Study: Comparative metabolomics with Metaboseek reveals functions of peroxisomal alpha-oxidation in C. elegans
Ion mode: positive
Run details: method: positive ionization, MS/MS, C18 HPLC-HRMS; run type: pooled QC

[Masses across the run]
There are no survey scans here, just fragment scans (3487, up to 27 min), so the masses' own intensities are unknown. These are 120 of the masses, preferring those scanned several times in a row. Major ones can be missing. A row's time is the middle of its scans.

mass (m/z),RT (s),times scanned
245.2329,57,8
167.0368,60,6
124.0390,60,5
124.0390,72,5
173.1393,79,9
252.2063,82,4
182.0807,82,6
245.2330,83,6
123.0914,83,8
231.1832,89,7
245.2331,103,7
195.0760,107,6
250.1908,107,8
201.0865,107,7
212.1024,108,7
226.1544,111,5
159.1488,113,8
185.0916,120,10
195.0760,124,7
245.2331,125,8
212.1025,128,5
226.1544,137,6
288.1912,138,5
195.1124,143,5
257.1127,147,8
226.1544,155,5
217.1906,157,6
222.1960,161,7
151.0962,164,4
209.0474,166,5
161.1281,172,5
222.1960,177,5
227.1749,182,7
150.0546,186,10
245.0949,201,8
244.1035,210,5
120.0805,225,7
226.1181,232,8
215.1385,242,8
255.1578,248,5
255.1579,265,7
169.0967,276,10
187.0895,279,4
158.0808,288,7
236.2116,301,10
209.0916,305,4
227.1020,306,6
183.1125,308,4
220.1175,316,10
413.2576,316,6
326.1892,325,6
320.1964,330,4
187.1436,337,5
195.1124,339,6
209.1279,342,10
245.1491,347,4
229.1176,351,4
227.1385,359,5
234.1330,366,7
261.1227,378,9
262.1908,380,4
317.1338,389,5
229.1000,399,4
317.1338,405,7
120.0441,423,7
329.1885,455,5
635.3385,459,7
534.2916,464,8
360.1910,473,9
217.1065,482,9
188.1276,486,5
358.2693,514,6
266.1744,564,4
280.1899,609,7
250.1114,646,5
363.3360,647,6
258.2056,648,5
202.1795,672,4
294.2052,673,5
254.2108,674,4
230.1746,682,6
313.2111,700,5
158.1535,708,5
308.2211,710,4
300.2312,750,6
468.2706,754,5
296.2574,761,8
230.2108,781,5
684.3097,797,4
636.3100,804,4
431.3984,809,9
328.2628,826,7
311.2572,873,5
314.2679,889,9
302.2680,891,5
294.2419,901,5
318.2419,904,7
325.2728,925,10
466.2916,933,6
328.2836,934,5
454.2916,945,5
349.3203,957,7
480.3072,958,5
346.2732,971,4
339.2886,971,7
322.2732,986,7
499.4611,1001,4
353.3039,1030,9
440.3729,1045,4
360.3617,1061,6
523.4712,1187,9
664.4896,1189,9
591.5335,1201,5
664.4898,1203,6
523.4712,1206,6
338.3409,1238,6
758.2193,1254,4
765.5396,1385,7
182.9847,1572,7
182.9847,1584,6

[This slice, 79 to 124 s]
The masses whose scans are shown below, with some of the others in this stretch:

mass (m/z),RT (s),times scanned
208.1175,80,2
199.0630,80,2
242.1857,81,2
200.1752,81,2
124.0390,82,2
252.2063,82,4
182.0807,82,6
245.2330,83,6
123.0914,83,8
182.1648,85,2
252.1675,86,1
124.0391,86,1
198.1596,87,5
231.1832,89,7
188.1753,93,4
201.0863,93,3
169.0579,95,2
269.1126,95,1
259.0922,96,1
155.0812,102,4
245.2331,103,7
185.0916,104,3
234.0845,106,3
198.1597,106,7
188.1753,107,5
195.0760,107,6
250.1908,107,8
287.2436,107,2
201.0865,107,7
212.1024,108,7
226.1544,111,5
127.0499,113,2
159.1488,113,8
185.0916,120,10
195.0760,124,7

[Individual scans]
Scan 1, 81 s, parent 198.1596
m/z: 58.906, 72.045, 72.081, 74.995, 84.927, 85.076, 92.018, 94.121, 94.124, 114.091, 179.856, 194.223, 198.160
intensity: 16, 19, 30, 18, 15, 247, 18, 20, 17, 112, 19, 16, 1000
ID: Ion formula C10H20N3O+; adduct and structure open. Confidence 0.99.
Peak assignments:
- 72.045: C3H6NO+
- 72.081: C4H10N+
- 85.076: C4H9N2+
- 114.091: C6H12NO+ loss of C4H8N2
- 198.160: C10H20N3O+ (precursor)

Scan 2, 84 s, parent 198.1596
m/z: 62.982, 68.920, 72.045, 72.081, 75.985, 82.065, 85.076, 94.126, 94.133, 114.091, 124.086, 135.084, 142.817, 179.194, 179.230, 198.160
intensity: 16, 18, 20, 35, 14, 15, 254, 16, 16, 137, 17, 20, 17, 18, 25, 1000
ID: Ion formula C10H20N3O+; adduct and structure open. Confidence 0.99.
Peak assignments:
- 72.045: C3H6NO+
- 72.081: C4H10N+
- 82.065: C5H8N+
- 85.076: C4H9N2+
- 114.091: C6H12NO+ loss of C4H8N2
- 198.160: C10H20N3O+ (precursor)

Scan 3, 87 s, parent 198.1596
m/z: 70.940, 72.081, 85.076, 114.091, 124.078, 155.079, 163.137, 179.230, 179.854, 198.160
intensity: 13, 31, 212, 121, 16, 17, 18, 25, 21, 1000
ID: Ion formula C10H20N3O+; adduct and structure open. Confidence 0.99.
Peak assignments:
- 72.081: C4H10N+
- 85.076: C4H9N2+
- 114.091: C6H12NO+ loss of C4H8N2
- 198.160: C10H20N3O+ (precursor)

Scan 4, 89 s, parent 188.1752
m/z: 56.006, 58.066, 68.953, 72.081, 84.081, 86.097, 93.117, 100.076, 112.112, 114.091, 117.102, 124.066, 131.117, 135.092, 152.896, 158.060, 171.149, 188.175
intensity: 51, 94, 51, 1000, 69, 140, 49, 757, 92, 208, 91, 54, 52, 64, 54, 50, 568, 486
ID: Putatively N1-Acetylspermidine (C9H21N3O, [M+H]+): CC(=O)NCCCNCCCCN. Belongs to Organic acids and derivatives / Carboximidic acids and derivatives.
Peak assignments:
- 58.066: C3H8N+
- 72.081: C4H10N+ from *CCCCN
- 84.081: C5H10N+
- 86.097: C5H12N+
- 100.076: C5H10NO+ from *CCCNC(C)=O
- 112.112: C7H14N+ loss of C2H8N2O
- 114.091: C6H12NO+ loss of C3H10N2
- 117.102: C5H13N2O+ from *NCCCNC(C)=O
- 131.117: C6H15N2O+ from *CNCCCNC(C)=O
- 171.149: C9H19N2O+ loss of NH3
- 188.175: C9H22N3O+ (precursor)

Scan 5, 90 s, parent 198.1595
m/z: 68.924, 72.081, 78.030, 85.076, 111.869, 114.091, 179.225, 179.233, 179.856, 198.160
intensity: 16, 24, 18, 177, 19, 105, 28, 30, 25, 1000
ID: Ion formula C10H20N3O+; adduct and structure open. Confidence 0.99.
Peak assignments:
- 72.081: C4H10N+
- 85.076: C4H9N2+
- 114.091: C6H12NO+ loss of C4H8N2
- 198.160: C10H20N3O+ (precursor)

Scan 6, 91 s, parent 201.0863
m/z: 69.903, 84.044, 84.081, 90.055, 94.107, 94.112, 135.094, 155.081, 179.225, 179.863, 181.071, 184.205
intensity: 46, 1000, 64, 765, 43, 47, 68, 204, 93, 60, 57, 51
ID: Ion formula C8H13N2O4+; adduct and structure open. Confidence 1.00. Class: Carboxylic acids and derivatives.
Peak assignments:
- 84.044: C4H6NO+
- 84.081: C5H10N+
- 90.055: C3H8NO2+
- 155.081: C7H11N2O2+ loss of CH2O2

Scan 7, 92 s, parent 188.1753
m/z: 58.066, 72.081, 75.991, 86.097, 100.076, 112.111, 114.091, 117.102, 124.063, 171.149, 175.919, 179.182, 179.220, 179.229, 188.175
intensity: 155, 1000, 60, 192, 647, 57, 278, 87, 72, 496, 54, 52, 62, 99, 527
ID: C9H21N3O, seen as [M+H]+. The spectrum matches N1-Acetylspermidine, CC(=O)NCCCNCCCCN (MSI level 2). (Carboximidic acids and derivatives).
Peak assignments:
- 58.066: C3H8N+
- 72.081: C4H10N+ from *CCCCN
- 86.097: C5H12N+
- 100.076: C5H10NO+ from *CCCNC(C)=O
- 112.111: C7H14N+ loss of C2H8N2O
- 114.091: C6H12NO+ loss of C3H10N2
- 117.102: C5H13N2O+ from *NCCCNC(C)=O
- 171.149: C9H19N2O+ loss of NH3
- 188.175: C9H22N3O+ (precursor)

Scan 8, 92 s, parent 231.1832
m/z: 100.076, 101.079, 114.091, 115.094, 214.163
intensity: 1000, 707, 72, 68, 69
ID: By mass alone: 114.091 C6H12NO+, 100.076 C5H10NO+.

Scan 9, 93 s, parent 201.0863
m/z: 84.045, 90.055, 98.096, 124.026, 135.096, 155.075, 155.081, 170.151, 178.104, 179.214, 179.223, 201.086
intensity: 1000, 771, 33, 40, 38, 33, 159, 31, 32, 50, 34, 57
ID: Ion formula C8H13N2O4+; adduct and structure open. Confidence 1.00. Class: Carboxylic acids and derivatives.
Peak assignments:
- 84.045: C4H6NO+
- 90.055: C3H8NO2+
- 155.081: C7H11N2O2+ loss of CH2O2
- 201.086: C8H13N2O4+ (precursor)

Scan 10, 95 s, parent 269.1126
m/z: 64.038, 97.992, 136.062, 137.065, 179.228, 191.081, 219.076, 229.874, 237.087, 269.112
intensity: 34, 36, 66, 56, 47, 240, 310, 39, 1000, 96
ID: Ion C12H17N2O5+, likely [M+H]+ of C12H16N2O5; structure open. Confidence 0.94.
Peak assignments:
- 191.081: C10H11N2O2+ loss of C2H6O3
- 219.076: C11H11N2O3+
- 237.087: C11H13N2O4+ loss of CH4O
- 269.112: C12H17N2O5+ (precursor)

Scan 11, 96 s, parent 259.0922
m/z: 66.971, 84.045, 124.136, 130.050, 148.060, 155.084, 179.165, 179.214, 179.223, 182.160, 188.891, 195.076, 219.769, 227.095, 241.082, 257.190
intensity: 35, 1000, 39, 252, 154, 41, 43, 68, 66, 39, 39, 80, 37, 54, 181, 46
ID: [M+H-H2O]+ of C10H16N2O7; a weak lead is Glu-glu, NC(CCC(=O)O)C(=O)NC(CCC(=O)O)C(=O)O or something close to it. Confidence 0.51. Class: Carboxylic acids and derivatives.
Peak assignments:
- 84.045: C4H6NO+
- 130.050: C5H8NO3+
- 148.060: C5H10NO4+
- 195.076: C9H11N2O3+ loss of CH2O2 + H2O
- 241.082: C10H13N2O5+ loss of H2O

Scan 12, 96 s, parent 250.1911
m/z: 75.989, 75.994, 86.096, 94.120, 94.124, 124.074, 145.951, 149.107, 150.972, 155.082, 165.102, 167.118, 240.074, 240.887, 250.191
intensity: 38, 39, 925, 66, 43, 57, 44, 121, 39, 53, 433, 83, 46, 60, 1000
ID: Ion C14H24N3O+, likely [M+H]+ of C14H23N3O; structure open. Confidence 0.82.
Peak assignments:
- 86.096: C5H12N+
- 149.107: C9H13N2+
- 165.102: C9H13N2O+ loss of C5H11N
- 167.118: C9H15N2O+ loss of C5H9N
- 250.191: C14H24N3O+ (precursor)

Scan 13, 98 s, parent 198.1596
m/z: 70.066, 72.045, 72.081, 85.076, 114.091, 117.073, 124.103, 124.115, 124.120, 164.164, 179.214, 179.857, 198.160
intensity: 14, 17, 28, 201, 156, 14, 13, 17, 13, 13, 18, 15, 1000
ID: Ion formula C10H20N3O+; adduct and structure open. Confidence 0.99.
Peak assignments:
- 70.066: C4H8N+
- 72.045: C3H6NO+
- 72.081: C4H10N+
- 85.076: C4H9N2+
- 114.091: C6H12NO+ loss of C4H8N2
- 198.160: C10H20N3O+ (precursor)

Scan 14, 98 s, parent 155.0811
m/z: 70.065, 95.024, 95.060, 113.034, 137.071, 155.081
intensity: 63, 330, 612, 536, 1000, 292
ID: Ion formula C7H11N2O2+; adduct and structure open. Confidence 1.00.
Peak assignments:
- 70.065: C4H8N+ loss of C3H3NO2
- 95.024: C4H3N2O+ loss of C3H8O
- 95.060: C5H7N2+ loss of C2H4O2
- 113.034: C4H5N2O2+ loss of C3H6
- 137.071: C7H9N2O+ loss of H2O
- 155.081: C7H11N2O2+ (precursor)

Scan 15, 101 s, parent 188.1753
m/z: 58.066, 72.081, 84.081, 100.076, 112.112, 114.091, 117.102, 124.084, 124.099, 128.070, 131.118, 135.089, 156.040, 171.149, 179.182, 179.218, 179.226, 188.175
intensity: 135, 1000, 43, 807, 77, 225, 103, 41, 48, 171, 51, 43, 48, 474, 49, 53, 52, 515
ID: Level 2: N1-Acetylspermidine | C9H21N3O | [M+H]+ | CC(=O)NCCCNCCCCN. Compound class: Organic acids and derivatives > Carboximidic acids and derivatives.
Peak assignments:
- 58.066: C3H8N+
- 72.081: C4H10N+ from *CCCCN
- 84.081: C5H10N+
- 100.076: C5H10NO+ from *CCCNC(C)=O
- 112.112: C7H14N+ loss of C2H8N2O
- 114.091: C6H12NO+ loss of C3H10N2
- 117.102: C5H13N2O+ from *NCCCNC(C)=O
- 131.118: C6H15N2O+ from *CNCCCNC(C)=O
- 171.149: C9H19N2O+ loss of NH3
- 188.175: C9H22N3O+ (precursor)

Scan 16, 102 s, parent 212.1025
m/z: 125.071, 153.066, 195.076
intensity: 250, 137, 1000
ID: Ion C9H14N3O3+, likely [M+H]+ of C9H13N3O3; structure open. Confidence 0.93. Class: Carboxylic acids and derivatives.
Candidates for C9H13N3O3 [M+H]+, with the chance of each:
- 0.21 NC(=O)CC1NC(=O)C2CCCN2C1=O (in silico)
- 0.79 something else
Peak assignments:
- 125.071: C6H9N2O+ loss of C3H5NO2
- 153.066: C7H9N2O2+ loss of C2H5NO
- 195.076: C9H11N2O3+ loss of NH3

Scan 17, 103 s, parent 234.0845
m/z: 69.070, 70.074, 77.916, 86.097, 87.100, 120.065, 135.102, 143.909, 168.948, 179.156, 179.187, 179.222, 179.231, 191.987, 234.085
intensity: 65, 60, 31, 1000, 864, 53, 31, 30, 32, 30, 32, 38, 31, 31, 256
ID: Elutes with scan 16, and the two masses fit one molecule, C9H13N3O3, as [M+H]+ there and [M+Na]+ here. So this ion is probably C9H13N3NaO3+.
Peak assignments:
- 69.070: C5H9+
- 86.097: C5H12N+
- 120.065: C4H10NO3+
- 234.085: C9H13N3NaO3+ (precursor)

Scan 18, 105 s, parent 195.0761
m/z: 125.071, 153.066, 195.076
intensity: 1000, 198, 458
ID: Appears at about the same time as scan 16, and the two masses fit one molecule, C9H13N3O3, as [M+H]+ there and [M+H-NH3]+ here. So this ion is probably C9H11N2O3+.
Peak assignments:
- 125.071: C6H9N2O+ loss of C3H2O2
- 153.066: C7H9N2O2+ loss of C2H2O
- 195.076: C9H11N2O3+ (precursor)

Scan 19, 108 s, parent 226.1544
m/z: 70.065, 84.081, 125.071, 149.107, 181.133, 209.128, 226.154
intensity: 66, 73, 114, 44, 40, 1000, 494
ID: Ion C11H20N3O2+, likely [M+H]+ of C11H19N3O2; structure open. Confidence 0.96. Class: Carboxylic acids and derivatives.
Candidates for C11H19N3O2 [M+H]+, with the chance of each:
- 0.40 NCCCCC1NC(=O)C2CCCN2C1=O
- 0.60 something else
Peak assignments:
- 70.065: C4H8N+
- 84.081: C5H10N+
- 125.071: C6H9N2O+
- 149.107: C9H13N2+ loss of C2H7NO2
- 209.128: C11H17N2O2+ loss of NH3
- 226.154: C11H20N3O2+ (precursor)

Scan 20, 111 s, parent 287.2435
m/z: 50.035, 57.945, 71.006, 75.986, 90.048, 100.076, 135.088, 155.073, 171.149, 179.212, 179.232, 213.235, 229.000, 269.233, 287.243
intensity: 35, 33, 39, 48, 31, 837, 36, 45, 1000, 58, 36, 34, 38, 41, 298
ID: Tentatively N1,N12-Diacetylspermine, CC(=O)NCCCNCCCCNCCCNC(C)=O (C14H30N4O2, [M+H]+). Confidence 0.66. Class: Carboximidic acids and derivatives.
Candidates for C14H30N4O2 [M+H]+, with the chance of each:
- 0.66 N1,N12-Diacetylspermine, CC(=O)NCCCNCCCCNCCCNC(C)=O
- 0.34 something else
Peak assignments:
- 100.076: C5H10NO+
- 171.149: C9H19N2O+
- 269.233: C14H29N4O+ loss of H2O
- 287.243: C14H31N4O2+ (precursor)

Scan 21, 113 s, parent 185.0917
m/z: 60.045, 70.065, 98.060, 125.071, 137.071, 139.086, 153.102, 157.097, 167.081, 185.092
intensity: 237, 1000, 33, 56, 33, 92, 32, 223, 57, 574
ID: Ion formula C8H13N2O3+; adduct and structure open. Confidence 1.00. Class: Carboxylic acids and derivatives.
Candidates for C8H12N2O3 [M+H]+, with the chance of each:
- 0.47 O=C1NC(CO)C(=O)N2CCCC12
- 0.53 something else
Peak assignments:
- 60.045: C2H6NO+
- 70.065: C4H8N+
- 125.071: C6H9N2O+ loss of C2H4O2
- 139.086: C7H11N2O+ loss of CH2O2
- 157.097: C7H13N2O2+ loss of CO
- 167.081: C8H11N2O2+ loss of H2O
- 185.092: C8H13N2O3+ (precursor)

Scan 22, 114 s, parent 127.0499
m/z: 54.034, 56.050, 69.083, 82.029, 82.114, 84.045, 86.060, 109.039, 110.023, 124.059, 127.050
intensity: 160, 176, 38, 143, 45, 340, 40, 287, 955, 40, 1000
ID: Putatively Thymine (C5H6N2O2, [M+H]+): Cc1cnc(O)nc1O. (Diazines).
Peak assignments:
- 54.034: C3H4N+ loss of C2H3NO2
- 56.050: C3H6N+ loss of C2HNO2
- 82.029: C4H4NO+ loss of CH3NO
- 84.045: C4H6NO+ loss of HNCO
- 109.039: C5H5N2O+ loss of H2O
- 110.023: C5H4NO2+ loss of NH3
- 127.050: C5H7N2O2+ (precursor)

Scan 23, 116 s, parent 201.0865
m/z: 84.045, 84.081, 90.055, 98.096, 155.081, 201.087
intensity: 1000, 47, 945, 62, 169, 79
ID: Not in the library, but it fragments like Pyroglutamylglycine (O=C(O)CNC(=O)C1CCC(=O)N1) offset by +14.0157 = +CH2. 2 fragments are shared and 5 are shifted. Ion C8H13N2O4+, neutral C8H12N2O4. Treat the relationship as a lead only.
Peak assignments:
- 84.045: C4H6NO+
- 90.055: C3H8NO2+
- 155.081: C7H11N2O2+ loss of CH2O2
- 201.087: C8H13N2O4+ (precursor)

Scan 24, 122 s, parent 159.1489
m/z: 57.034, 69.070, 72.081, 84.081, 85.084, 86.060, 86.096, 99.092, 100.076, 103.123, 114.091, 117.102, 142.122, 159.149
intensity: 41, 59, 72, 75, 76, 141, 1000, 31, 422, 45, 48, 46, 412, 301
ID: Ion C8H19N2O+, likely [M+H]+ of C8H18N2O; structure open. Confidence 0.93. Class: Carboxylic acids and derivatives.
Candidates for C8H18N2O [M+H]+, with the chance of each:
- 0.37 C3:0 Cadaverine, CCC(=O)NCCCCCN
- 0.63 something else
Peak assignments:
- 57.034: C3H5O+
- 69.070: C5H9+ loss of C3H10N2O
- 72.081: C4H10N+ loss of C4H9NO
- 84.081: C5H10N+ loss of C3H9NO
- 86.060: C4H8NO+ loss of C4H11N
- 86.096: C5H12N+ loss of C3H7NO
- 100.076: C5H10NO+ loss of C3H9N
- 103.123: C5H15N2+ loss of C3H4O
- 114.091: C6H12NO+ loss of C2H7N
- 117.102: C5H13N2O+ loss of C3H6
- 142.122: C8H16NO+ loss of NH3
- 159.149: C8H19N2O+ (precursor)

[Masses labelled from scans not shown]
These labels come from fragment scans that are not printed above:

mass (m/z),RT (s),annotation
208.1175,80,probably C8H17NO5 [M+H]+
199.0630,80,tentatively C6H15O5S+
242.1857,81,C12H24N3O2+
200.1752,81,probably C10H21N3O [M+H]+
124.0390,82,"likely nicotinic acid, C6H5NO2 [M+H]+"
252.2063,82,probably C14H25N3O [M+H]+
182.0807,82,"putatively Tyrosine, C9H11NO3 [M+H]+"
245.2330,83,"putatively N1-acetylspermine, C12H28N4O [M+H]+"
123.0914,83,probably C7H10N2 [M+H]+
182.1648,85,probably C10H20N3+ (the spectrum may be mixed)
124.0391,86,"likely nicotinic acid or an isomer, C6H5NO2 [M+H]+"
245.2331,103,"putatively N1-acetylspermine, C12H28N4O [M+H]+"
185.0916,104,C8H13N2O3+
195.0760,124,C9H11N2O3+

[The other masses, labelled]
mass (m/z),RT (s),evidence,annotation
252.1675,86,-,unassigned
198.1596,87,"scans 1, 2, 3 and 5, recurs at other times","C10H20N3O+ (perhaps background, or a peak's tail)"
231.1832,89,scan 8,unassigned
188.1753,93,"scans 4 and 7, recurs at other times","putatively N1-Acetylspermidine, C9H21N3O [M+H]+ (perhaps background, or a peak's tail)"
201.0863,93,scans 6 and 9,C8H13N2O4+
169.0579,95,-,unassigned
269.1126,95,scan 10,probably C12H16N2O5 [M+H]+
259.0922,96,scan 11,"tentatively Glu-glu or an isomer, C10H16N2O7 [M+H-H2O]+"
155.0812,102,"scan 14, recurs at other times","C7H11N2O2+ (perhaps background, or a peak's tail)"
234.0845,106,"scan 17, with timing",probably [M+Na]+ of the molecule that gives 212.1024 (C9H13N3O3)
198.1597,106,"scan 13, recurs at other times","C10H20N3O+ (perhaps background, or a peak's tail)"
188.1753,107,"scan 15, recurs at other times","putatively N1-Acetylspermidine, C9H21N3O [M+H]+ (perhaps background, or a peak's tail)"
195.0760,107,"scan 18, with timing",probably [M+H-NH3]+ of the molecule that gives 212.1024 (C9H13N3O3)
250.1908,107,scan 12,probably C14H23N3O [M+H]+
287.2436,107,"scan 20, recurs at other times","tentatively N1,N12-Diacetylspermine, C14H30N4O2 [M+H]+ (perhaps background, or a peak's tail)"
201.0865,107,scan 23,C8H13N2O4+
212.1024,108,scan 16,probably C9H13N3O3 [M+H]+
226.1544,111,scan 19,probably C11H19N3O2 [M+H]+
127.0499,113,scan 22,"putatively Thymine, C5H6N2O2 [M+H]+"
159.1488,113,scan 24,probably C8H18N2O [M+H]+
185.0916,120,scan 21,C8H13N2O3+

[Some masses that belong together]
- At 108 s, 3 masses probably come from one molecule, C9H13N3O3: 212.1024 [M+H]+, 234.0845 [M+Na]+ and 195.0760 [M+H-NH3]+.